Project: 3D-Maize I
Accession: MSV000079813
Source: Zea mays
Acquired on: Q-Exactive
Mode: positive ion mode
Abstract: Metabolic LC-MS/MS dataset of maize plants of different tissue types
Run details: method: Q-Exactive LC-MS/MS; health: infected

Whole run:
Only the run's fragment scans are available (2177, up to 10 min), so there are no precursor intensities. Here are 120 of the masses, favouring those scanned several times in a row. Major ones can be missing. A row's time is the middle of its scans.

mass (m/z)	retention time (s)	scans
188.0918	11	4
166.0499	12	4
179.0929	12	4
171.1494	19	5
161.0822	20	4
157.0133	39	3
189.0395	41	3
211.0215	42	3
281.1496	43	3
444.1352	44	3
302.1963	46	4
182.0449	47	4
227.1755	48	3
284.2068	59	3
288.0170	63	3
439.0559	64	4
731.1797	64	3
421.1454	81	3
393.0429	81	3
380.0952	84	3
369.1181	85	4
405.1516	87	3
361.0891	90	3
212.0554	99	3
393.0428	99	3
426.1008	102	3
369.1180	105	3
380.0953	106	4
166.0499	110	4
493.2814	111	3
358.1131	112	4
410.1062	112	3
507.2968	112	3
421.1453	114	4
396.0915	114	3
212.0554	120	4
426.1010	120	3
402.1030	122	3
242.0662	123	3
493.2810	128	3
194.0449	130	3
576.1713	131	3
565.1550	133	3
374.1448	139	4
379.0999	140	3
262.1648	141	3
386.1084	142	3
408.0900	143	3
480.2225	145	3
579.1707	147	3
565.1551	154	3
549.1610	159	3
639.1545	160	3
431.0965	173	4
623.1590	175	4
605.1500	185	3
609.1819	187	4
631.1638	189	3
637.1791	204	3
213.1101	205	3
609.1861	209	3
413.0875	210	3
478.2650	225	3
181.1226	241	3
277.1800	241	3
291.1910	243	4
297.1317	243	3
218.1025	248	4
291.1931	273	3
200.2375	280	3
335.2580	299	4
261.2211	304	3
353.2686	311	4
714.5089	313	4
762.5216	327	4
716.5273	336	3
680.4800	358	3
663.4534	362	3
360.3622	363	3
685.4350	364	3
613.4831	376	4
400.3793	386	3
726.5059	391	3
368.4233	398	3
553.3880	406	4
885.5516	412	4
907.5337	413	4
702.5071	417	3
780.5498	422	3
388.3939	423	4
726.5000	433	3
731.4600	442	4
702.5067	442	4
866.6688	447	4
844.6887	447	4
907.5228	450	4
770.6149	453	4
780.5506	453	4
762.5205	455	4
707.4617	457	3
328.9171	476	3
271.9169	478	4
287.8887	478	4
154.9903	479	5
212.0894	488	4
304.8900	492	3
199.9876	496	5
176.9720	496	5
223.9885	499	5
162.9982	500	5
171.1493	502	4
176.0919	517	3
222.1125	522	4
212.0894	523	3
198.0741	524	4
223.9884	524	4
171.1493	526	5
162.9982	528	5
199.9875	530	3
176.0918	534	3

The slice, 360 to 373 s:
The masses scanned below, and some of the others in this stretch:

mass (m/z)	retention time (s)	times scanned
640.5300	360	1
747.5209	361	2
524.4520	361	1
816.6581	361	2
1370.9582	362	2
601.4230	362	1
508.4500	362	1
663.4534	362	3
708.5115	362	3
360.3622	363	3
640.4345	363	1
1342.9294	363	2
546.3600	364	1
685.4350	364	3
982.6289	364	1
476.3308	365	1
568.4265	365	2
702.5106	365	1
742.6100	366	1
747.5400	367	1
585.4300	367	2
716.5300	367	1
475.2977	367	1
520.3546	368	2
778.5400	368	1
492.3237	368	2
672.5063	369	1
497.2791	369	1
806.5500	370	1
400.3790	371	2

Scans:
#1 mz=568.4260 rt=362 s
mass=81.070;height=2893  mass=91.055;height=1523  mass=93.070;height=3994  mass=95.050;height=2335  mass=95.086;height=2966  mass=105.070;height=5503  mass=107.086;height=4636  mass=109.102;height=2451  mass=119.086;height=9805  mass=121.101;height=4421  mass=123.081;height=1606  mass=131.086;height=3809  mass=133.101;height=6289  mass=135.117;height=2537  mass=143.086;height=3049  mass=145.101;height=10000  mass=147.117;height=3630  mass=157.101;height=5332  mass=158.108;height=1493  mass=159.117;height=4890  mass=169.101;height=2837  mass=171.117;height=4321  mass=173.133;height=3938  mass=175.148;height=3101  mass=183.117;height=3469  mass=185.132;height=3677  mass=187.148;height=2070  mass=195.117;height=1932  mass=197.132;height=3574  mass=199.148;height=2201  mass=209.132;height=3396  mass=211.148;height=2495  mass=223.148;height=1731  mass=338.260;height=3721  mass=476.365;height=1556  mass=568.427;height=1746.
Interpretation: Formula candidates: C38H54N3O+, score 0.31. Fragments with one fitting formula: 173.133 C13H17+, 171.117 C13H15+, 169.101 C13H13+, 159.117 C12H15+, 157.101 C12H13+, 147.117 C11H15+, 145.101 C11H13+, 143.086 C11H11+, 135.117 C10H15+, 133.101 C10H13+, 131.086 C10H11+, 123.081 C8H11O+, 121.101 C9H13+, 119.086 C9H11+, 109.102 C8H13+, 107.086 C8H11+, 105.070 C8H9+, 95.086 C7H11+, 95.050 C6H7O+, 93.070 C7H9+, 91.055 C7H7+, 81.070 C6H9+. Commonly read as 91.055 (benzyl or tropylium), though other structures fit.

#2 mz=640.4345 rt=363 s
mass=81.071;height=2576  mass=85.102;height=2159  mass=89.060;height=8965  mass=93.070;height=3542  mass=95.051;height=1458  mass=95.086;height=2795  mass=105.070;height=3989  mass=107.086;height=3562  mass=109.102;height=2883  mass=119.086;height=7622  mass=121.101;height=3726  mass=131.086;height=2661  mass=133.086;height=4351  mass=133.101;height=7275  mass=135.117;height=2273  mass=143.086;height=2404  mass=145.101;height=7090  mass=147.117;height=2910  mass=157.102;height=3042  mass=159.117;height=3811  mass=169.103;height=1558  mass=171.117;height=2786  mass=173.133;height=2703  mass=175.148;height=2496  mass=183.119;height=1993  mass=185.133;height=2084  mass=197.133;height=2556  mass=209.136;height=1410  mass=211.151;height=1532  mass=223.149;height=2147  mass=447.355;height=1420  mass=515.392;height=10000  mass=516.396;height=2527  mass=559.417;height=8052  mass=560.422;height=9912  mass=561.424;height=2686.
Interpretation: Best ion formula, uncertain: C42H58NO4+.
Annotated peaks: 560.422 C38H56O3+•; 559.417 C38H55O3+ loss of C4H3NO; 223.149 C17H19+; 197.133 C15H17+; 185.133 C14H17+; 175.148 C13H19+; 173.133 C13H17+; 171.117 C13H15+; 159.117 C12H15+; 157.102 C12H13+; 147.117 C11H15+; 145.101 C11H13+; 143.086 C11H11+; 135.117 C10H15+; 133.101 C10H13+; 131.086 C10H11+; 121.101 C9H13+; 119.086 C9H11+; 109.102 C8H13+; 107.086 C8H11+; 105.070 C8H9+; 95.086 C7H11+; 93.070 C7H9+; 85.102 C6H13+

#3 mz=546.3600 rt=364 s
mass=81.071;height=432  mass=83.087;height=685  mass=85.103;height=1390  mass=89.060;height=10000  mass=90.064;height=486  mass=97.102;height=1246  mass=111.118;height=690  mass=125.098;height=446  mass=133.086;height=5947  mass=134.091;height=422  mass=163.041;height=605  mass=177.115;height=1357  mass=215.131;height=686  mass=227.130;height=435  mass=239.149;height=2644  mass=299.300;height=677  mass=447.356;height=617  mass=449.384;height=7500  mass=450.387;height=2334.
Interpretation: Fragments with one fitting formula: 133.086 C6H13O3+, 97.102 C7H13+, 89.060 C4H9O2+. Commonly read as 133.086 (polyethylene glycol unit), 89.060 (polyethylene glycol unit), though other structures fit.

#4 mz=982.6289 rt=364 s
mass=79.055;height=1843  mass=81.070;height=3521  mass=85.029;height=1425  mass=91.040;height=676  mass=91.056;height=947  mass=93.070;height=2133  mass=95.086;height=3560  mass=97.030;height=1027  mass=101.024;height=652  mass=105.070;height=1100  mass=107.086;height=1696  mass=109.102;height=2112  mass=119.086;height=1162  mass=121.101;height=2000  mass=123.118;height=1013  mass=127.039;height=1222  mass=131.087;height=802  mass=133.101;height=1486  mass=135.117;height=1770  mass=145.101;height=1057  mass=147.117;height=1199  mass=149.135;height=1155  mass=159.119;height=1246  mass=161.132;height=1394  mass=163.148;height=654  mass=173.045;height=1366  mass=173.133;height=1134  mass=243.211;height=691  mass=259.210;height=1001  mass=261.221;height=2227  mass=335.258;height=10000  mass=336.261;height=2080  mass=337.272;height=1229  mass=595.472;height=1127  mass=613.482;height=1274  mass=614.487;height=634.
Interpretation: Fragments with one fitting formula: 173.133 C13H17+, 163.148 C12H19+, 161.132 C12H17+, 147.117 C11H15+, 145.101 C11H13+, 135.117 C10H15+, 133.101 C10H13+, 127.039 C6H7O3+, 121.101 C9H13+, 119.086 C9H11+, 109.102 C8H13+, 107.086 C8H11+, 105.070 C8H9+, 101.024 C4H5O3+, 95.086 C7H11+, 93.070 C7H9+, 85.029 C4H5O2+, 81.070 C6H9+, 79.055 C6H7+.

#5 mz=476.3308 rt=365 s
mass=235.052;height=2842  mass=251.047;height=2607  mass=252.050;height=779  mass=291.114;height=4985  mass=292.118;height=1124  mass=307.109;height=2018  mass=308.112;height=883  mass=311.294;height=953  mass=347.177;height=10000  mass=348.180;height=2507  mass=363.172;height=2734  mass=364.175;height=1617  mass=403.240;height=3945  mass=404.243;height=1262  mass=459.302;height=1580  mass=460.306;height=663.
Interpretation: Best ion formula, uncertain: C28H47NO3P+.
Annotated peaks: 459.302 C28H44O3P+ loss of NH3; 403.240 C24H36O3P+ loss of C4H11N; 347.177 C20H28O3P+; 291.114 C16H20O3P+; 235.052 C12H12O3P+
Ranked candidates for C28H43O3P [M+NH4]+: 0.45 bis(2,4-ditert-butylphenyl) hydrogen phosphite, CC(C)(C)c1ccc(OP(O)Oc2ccc(C(C)(C)C)cc2C(C)(C)C)c(C(C)(C)C)c1; 0.07 bis(2,6-ditert-butylphenyl) hydrogen phosphite, CC(C)(C)c1cccc(C(C)(C)C)c1OP(O)Oc1c(C(C)(C)C)cccc1C(C)(C)C; 0.48 something else

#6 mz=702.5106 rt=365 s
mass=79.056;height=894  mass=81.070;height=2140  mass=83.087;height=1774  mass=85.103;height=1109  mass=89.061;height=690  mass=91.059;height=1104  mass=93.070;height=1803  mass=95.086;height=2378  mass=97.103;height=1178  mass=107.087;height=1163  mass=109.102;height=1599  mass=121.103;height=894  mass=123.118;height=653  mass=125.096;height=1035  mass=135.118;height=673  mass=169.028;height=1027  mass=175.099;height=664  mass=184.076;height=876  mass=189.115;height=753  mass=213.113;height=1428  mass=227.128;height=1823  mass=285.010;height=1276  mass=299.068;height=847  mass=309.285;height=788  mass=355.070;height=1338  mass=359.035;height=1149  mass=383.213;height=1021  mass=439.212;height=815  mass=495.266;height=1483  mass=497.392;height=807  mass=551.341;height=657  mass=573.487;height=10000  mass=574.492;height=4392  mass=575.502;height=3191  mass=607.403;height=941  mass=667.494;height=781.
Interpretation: Best ion formula, uncertain: C38H73NO8P+.
Annotated peaks: 573.487 C37H65O4+; 299.068 C13H16O6P+; 227.128 C12H19O4+; 213.113 C11H17O4+; 184.076 C12H10NO+; 125.096 C8H13O+; 109.102 C8H13+; 95.086 C7H11+; 93.070 C7H9+; 81.070 C6H9+
Ranked candidates for C38H69O8P [M+NH4]+: 0.13 CCC=CCC=CCC=CCCCCCCCC(=O)OC(COC(=O)CCCCCCCCCCCCCCC)COP(=O)(O)OC; 0.87 something else

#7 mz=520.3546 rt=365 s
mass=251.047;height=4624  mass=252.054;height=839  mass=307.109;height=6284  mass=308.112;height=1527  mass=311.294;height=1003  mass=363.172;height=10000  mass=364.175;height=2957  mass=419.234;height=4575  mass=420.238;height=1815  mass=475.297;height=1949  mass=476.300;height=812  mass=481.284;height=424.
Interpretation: [M+NH4]+ of C30H47O4P; best candidate, uncertain: bis(2,4-ditert-butylphenyl) ethyl phosphate, CCOP(=O)(Oc1ccc(C(C)(C)C)cc1C(C)(C)C)Oc1ccc(C(C)(C)C)cc1C(C)(C)C.
Annotated peaks: 475.297 C28H44O4P+ loss of C2H7N; 419.234 C24H36O4P+; 363.172 C20H28O4P+; 307.109 C16H20O4P+; 251.047 C12H12O4P+
Ranked candidates for C30H47O4P [M+NH4]+: 0.67 bis(2,4-ditert-butylphenyl) ethyl phosphate, CCOP(=O)(Oc1ccc(C(C)(C)C)cc1C(C)(C)C)Oc1ccc(C(C)(C)C)cc1C(C)(C)C; 0.33 something else

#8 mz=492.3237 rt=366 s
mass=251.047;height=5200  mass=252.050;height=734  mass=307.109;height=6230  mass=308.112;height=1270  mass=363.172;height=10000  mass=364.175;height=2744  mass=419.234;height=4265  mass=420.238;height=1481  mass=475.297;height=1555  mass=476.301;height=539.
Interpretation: [M+NH4]+ of C28H43O4P; best candidate, uncertain: bis(2,4-ditert-butylphenyl) hydrogen phosphate, CC(C)(C)c1ccc(OP(=O)(O)Oc2ccc(C(C)(C)C)cc2C(C)(C)C)c(C(C)(C)C)c1. Class: Organic phosphoric acids and derivatives.
Annotated peaks: 475.297 C28H44O4P+ loss of NH3; 419.234 C24H36O4P+ loss of C4H11N; 363.172 C20H28O4P+; 307.109 C16H20O4P+; 251.047 C12H12O4P+
Ranked candidates for C28H43O4P [M+NH4]+: 0.64 bis(2,4-ditert-butylphenyl) hydrogen phosphate, CC(C)(C)c1ccc(OP(=O)(O)Oc2ccc(C(C)(C)C)cc2C(C)(C)C)c(C(C)(C)C)c1; 0.04 bis(2,6-ditert-butylphenyl) hydrogen phosphate, CC(C)(C)c1cccc(C(C)(C)C)c1OP(=O)(O)Oc1c(C(C)(C)C)cccc1C(C)(C)C; 0.03 bis(3,5-ditert-butylphenyl) hydrogen phosphate, CC(C)(C)c1cc(OP(=O)(O)Oc2cc(C(C)(C)C)cc(C(C)(C)C)c2)cc(C(C)(C)C)c1; 0.29 something else

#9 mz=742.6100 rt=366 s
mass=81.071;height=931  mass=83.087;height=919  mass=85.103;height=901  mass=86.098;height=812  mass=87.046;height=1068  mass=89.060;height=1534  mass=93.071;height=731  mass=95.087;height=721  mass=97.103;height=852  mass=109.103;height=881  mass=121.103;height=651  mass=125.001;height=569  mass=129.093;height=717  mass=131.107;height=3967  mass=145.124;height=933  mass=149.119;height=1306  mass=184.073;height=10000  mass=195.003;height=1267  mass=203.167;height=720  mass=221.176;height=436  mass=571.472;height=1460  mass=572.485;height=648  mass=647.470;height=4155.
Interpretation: Fragments with one fitting formula: 131.107 C7H15O2+, 89.060 C4H9O2+. Commonly read as 89.060 (polyethylene glycol unit), though other structures fit.

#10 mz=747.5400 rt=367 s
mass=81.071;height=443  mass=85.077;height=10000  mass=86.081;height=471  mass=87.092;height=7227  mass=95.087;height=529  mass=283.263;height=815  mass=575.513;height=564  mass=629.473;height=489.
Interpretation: Fragments with one fitting formula: 87.092 C4H11N2+, 85.077 C4H9N2+.

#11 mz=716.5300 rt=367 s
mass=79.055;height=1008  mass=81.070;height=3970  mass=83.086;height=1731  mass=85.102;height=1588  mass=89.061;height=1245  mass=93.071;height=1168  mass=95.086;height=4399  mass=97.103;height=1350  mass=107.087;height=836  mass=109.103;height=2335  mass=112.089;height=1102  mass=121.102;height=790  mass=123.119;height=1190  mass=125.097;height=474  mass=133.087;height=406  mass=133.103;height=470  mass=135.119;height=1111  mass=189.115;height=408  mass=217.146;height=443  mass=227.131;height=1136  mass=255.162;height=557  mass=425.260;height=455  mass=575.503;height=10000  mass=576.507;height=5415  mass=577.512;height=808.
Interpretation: Best ion formula, uncertain: C39H74NO10+.
Annotated peaks: 575.503 C37H67O4+; 227.131 C15H17NO+•; 125.097 C8H13O+; 121.102 C9H13+; 107.087 C8H11+; 95.086 C7H11+; 85.102 C6H13+; 83.086 C6H11+; 81.070 C6H9+

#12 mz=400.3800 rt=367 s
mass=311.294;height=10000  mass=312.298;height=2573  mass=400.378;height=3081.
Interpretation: Tentatively 2-hydroxyethyl-dimethyl-(2-octadecanoyloxyethyl)azanium, CCCCCCCCCCCCCCCCCC(=O)OCC[N+](C)(C)CCO or a related isomer (C24H50NO3, [M]+).
Annotated peaks: 400.378 precursor; 311.294 C20H39O2+ loss of C4H11NO

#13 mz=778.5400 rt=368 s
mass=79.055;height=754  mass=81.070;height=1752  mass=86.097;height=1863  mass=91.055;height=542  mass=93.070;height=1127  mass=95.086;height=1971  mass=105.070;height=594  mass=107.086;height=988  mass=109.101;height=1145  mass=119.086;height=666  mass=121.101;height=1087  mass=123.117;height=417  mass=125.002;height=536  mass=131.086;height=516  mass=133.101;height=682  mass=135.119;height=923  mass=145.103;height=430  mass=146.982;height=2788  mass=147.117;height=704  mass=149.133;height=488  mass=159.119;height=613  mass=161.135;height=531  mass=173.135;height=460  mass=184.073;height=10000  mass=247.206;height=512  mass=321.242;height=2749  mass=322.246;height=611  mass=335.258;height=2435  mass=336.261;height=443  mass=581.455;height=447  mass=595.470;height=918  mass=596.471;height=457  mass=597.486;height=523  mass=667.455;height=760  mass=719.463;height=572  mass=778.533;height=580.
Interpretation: Best ion formula, uncertain: C42H78NNaO8P+. A better scan would help confirm this.
Annotated peaks: 778.533 precursor; 719.463 C39H69NaO8P+ loss of C3H9N; 321.242 C20H33O3+; 247.206 C17H27O+; 149.133 C11H17+; 147.117 C11H15+; 146.982 C2H5NaO4P+; 133.101 C10H13+; 131.086 C10H11+; 123.117 C9H15+; 121.101 C9H13+; 119.086 C9H11+; 109.101 C8H13+; 107.086 C8H11+; 105.070 C8H9+; 95.086 C7H11+; 93.070 C7H9+; 91.055 C7H7+; 86.097 C5H12N+; 81.070 C6H9+; 79.055 C6H7+

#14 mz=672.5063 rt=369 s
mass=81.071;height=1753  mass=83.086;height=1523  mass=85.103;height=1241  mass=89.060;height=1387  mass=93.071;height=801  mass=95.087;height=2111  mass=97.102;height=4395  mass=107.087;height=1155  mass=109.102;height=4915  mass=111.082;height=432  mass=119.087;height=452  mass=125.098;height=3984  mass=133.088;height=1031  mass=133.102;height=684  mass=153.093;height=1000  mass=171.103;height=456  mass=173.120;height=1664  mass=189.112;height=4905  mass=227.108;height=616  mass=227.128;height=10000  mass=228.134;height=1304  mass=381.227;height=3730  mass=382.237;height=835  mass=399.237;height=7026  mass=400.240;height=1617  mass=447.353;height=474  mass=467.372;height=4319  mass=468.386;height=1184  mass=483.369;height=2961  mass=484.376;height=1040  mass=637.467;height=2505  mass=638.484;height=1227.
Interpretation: Best ion formula, uncertain: C37H70NO9+.
Annotated peaks: 637.467 C37H65O8+ loss of H2O + NH3; 483.369 C28H51O6+; 467.372 C28H51O5+; 399.237 C21H35O7+; 227.128 C12H19O4+; 227.108 C15H15O2+; 189.112 C9H17O4+; 173.120 C12H15N+•; 133.102 C10H13+; 119.087 C9H11+; 109.102 C8H13+; 97.102 C7H13+; 83.086 C6H11+

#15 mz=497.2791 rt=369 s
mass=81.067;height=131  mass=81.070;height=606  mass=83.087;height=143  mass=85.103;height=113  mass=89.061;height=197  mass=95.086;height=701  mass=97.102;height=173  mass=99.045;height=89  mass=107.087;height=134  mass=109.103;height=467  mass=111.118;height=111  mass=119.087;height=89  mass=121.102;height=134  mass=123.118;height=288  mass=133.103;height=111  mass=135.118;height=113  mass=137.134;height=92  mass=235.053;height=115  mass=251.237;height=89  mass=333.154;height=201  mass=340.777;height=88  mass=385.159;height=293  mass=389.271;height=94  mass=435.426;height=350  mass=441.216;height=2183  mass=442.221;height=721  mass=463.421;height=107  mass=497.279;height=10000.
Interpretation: Appears at about the same time as scan 8, and together they fit one molecule, C28H43O4P, as [M+NH4]+ there and [M+Na]+ here. [M+Na]+ of C28H43O4P; best candidate, uncertain: bis(2,4-ditert-butylphenyl) hydrogen phosphate, CC(C)(C)c1ccc(OP(=O)(O)Oc2ccc(C(C)(C)C)cc2C(C)(C)C)c(C(C)(C)C)c1. Class: Organic phosphoric acids and derivatives. Another ion of the same compound would help confirm this.
Annotated peaks: 497.279 precursor; 441.216 C24H35NaO4P+ loss of C4H8; 251.237 C17H31O+; 137.134 C10H17+; 119.087 C9H11+; 107.087 C8H11+; 95.086 C7H11+; 81.070 C6H9+

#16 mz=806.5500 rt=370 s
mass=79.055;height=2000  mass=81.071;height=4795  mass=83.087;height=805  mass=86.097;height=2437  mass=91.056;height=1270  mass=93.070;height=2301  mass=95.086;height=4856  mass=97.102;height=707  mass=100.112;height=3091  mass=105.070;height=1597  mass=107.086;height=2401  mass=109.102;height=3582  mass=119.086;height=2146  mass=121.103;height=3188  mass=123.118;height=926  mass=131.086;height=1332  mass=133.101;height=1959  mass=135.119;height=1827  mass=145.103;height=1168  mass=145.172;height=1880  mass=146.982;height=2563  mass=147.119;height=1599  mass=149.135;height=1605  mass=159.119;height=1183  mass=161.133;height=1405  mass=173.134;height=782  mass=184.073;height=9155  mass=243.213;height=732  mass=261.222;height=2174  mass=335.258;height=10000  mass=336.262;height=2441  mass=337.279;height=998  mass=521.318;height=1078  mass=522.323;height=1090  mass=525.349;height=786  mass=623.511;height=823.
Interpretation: Fragments with one fitting formula: 161.133 C12H17+, 133.101 C10H13+, 131.086 C10H11+, 119.086 C9H11+, 109.102 C8H13+, 107.086 C8H11+, 105.070 C8H9+, 100.112 C6H14N+, 95.086 C7H11+, 93.070 C7H9+, 86.097 C5H12N+, 81.071 C6H9+, 79.055 C6H7+.

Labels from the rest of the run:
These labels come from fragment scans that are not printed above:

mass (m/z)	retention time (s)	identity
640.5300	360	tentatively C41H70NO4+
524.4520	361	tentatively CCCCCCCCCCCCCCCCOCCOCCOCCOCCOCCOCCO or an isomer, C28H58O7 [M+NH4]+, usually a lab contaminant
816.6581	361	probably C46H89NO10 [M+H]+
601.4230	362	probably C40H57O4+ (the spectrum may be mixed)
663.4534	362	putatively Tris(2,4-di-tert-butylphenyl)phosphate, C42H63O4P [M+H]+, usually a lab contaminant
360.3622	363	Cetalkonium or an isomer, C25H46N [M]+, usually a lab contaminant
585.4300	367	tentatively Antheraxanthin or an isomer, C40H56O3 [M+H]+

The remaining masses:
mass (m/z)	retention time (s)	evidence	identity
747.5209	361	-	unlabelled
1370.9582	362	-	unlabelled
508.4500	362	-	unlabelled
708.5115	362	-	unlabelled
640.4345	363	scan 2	tentatively C42H58NO4+
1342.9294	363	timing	probably [2M+NH4]+ of the molecule that gives 663.4534 (putatively Tris(2,4-di-tert-butylphenyl)phosphate), usually a lab contaminant
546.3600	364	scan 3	unlabelled
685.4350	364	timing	probably [M+Na]+ of the molecule that gives 663.4534 (putatively Tris(2,4-di-tert-butylphenyl)phosphate), usually a lab contaminant
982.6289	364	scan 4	unlabelled
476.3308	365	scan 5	tentatively C28H47NO3P+
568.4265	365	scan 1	unlabelled
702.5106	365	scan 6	tentatively C38H73NO8P+
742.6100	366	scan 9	unlabelled
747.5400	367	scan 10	unlabelled
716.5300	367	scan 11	tentatively C39H74NO10+
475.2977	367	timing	probably [M+H]+ of the molecule that gives 492.3237 (C28H43O4P), usually a lab contaminant
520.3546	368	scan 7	tentatively bis(2,4-ditert-butylphenyl) ethyl phosphate, C30H47O4P [M+NH4]+, usually a lab contaminant
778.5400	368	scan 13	tentatively C42H78NNaO8P+
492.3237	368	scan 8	tentatively bis(2,4-ditert-butylphenyl) hydrogen phosphate, C28H43O4P [M+NH4]+, usually a lab contaminant
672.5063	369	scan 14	tentatively C37H70NO9+
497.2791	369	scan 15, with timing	probably [M+Na]+ of the molecule that gives 492.3237 (C28H43O4P), usually a lab contaminant
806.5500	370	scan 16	unlabelled
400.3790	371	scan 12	tentatively 2-hydroxyethyl-dimethyl-(2-octadecanoyloxyethyl)azanium or an isomer, C24H50NO3 [M]+, usually a lab contaminant

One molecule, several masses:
- At 362 s, 3 masses probably come from one molecule, putatively Tris(2,4-di-tert-butylphenyl)phosphate (C42H63O4P), usually a lab contaminant: 663.4534 [M+H]+, 685.4350 [M+Na]+ and 1342.9294 [2M+NH4]+.
- At 368 s, 3 masses probably come from one molecule, tentatively bis(2,4-ditert-butylphenyl) hydrogen phosphate (C28H43O4P), usually a lab contaminant: 492.3237 [M+NH4]+, 475.2977 [M+H]+ and 497.2791 [M+Na]+.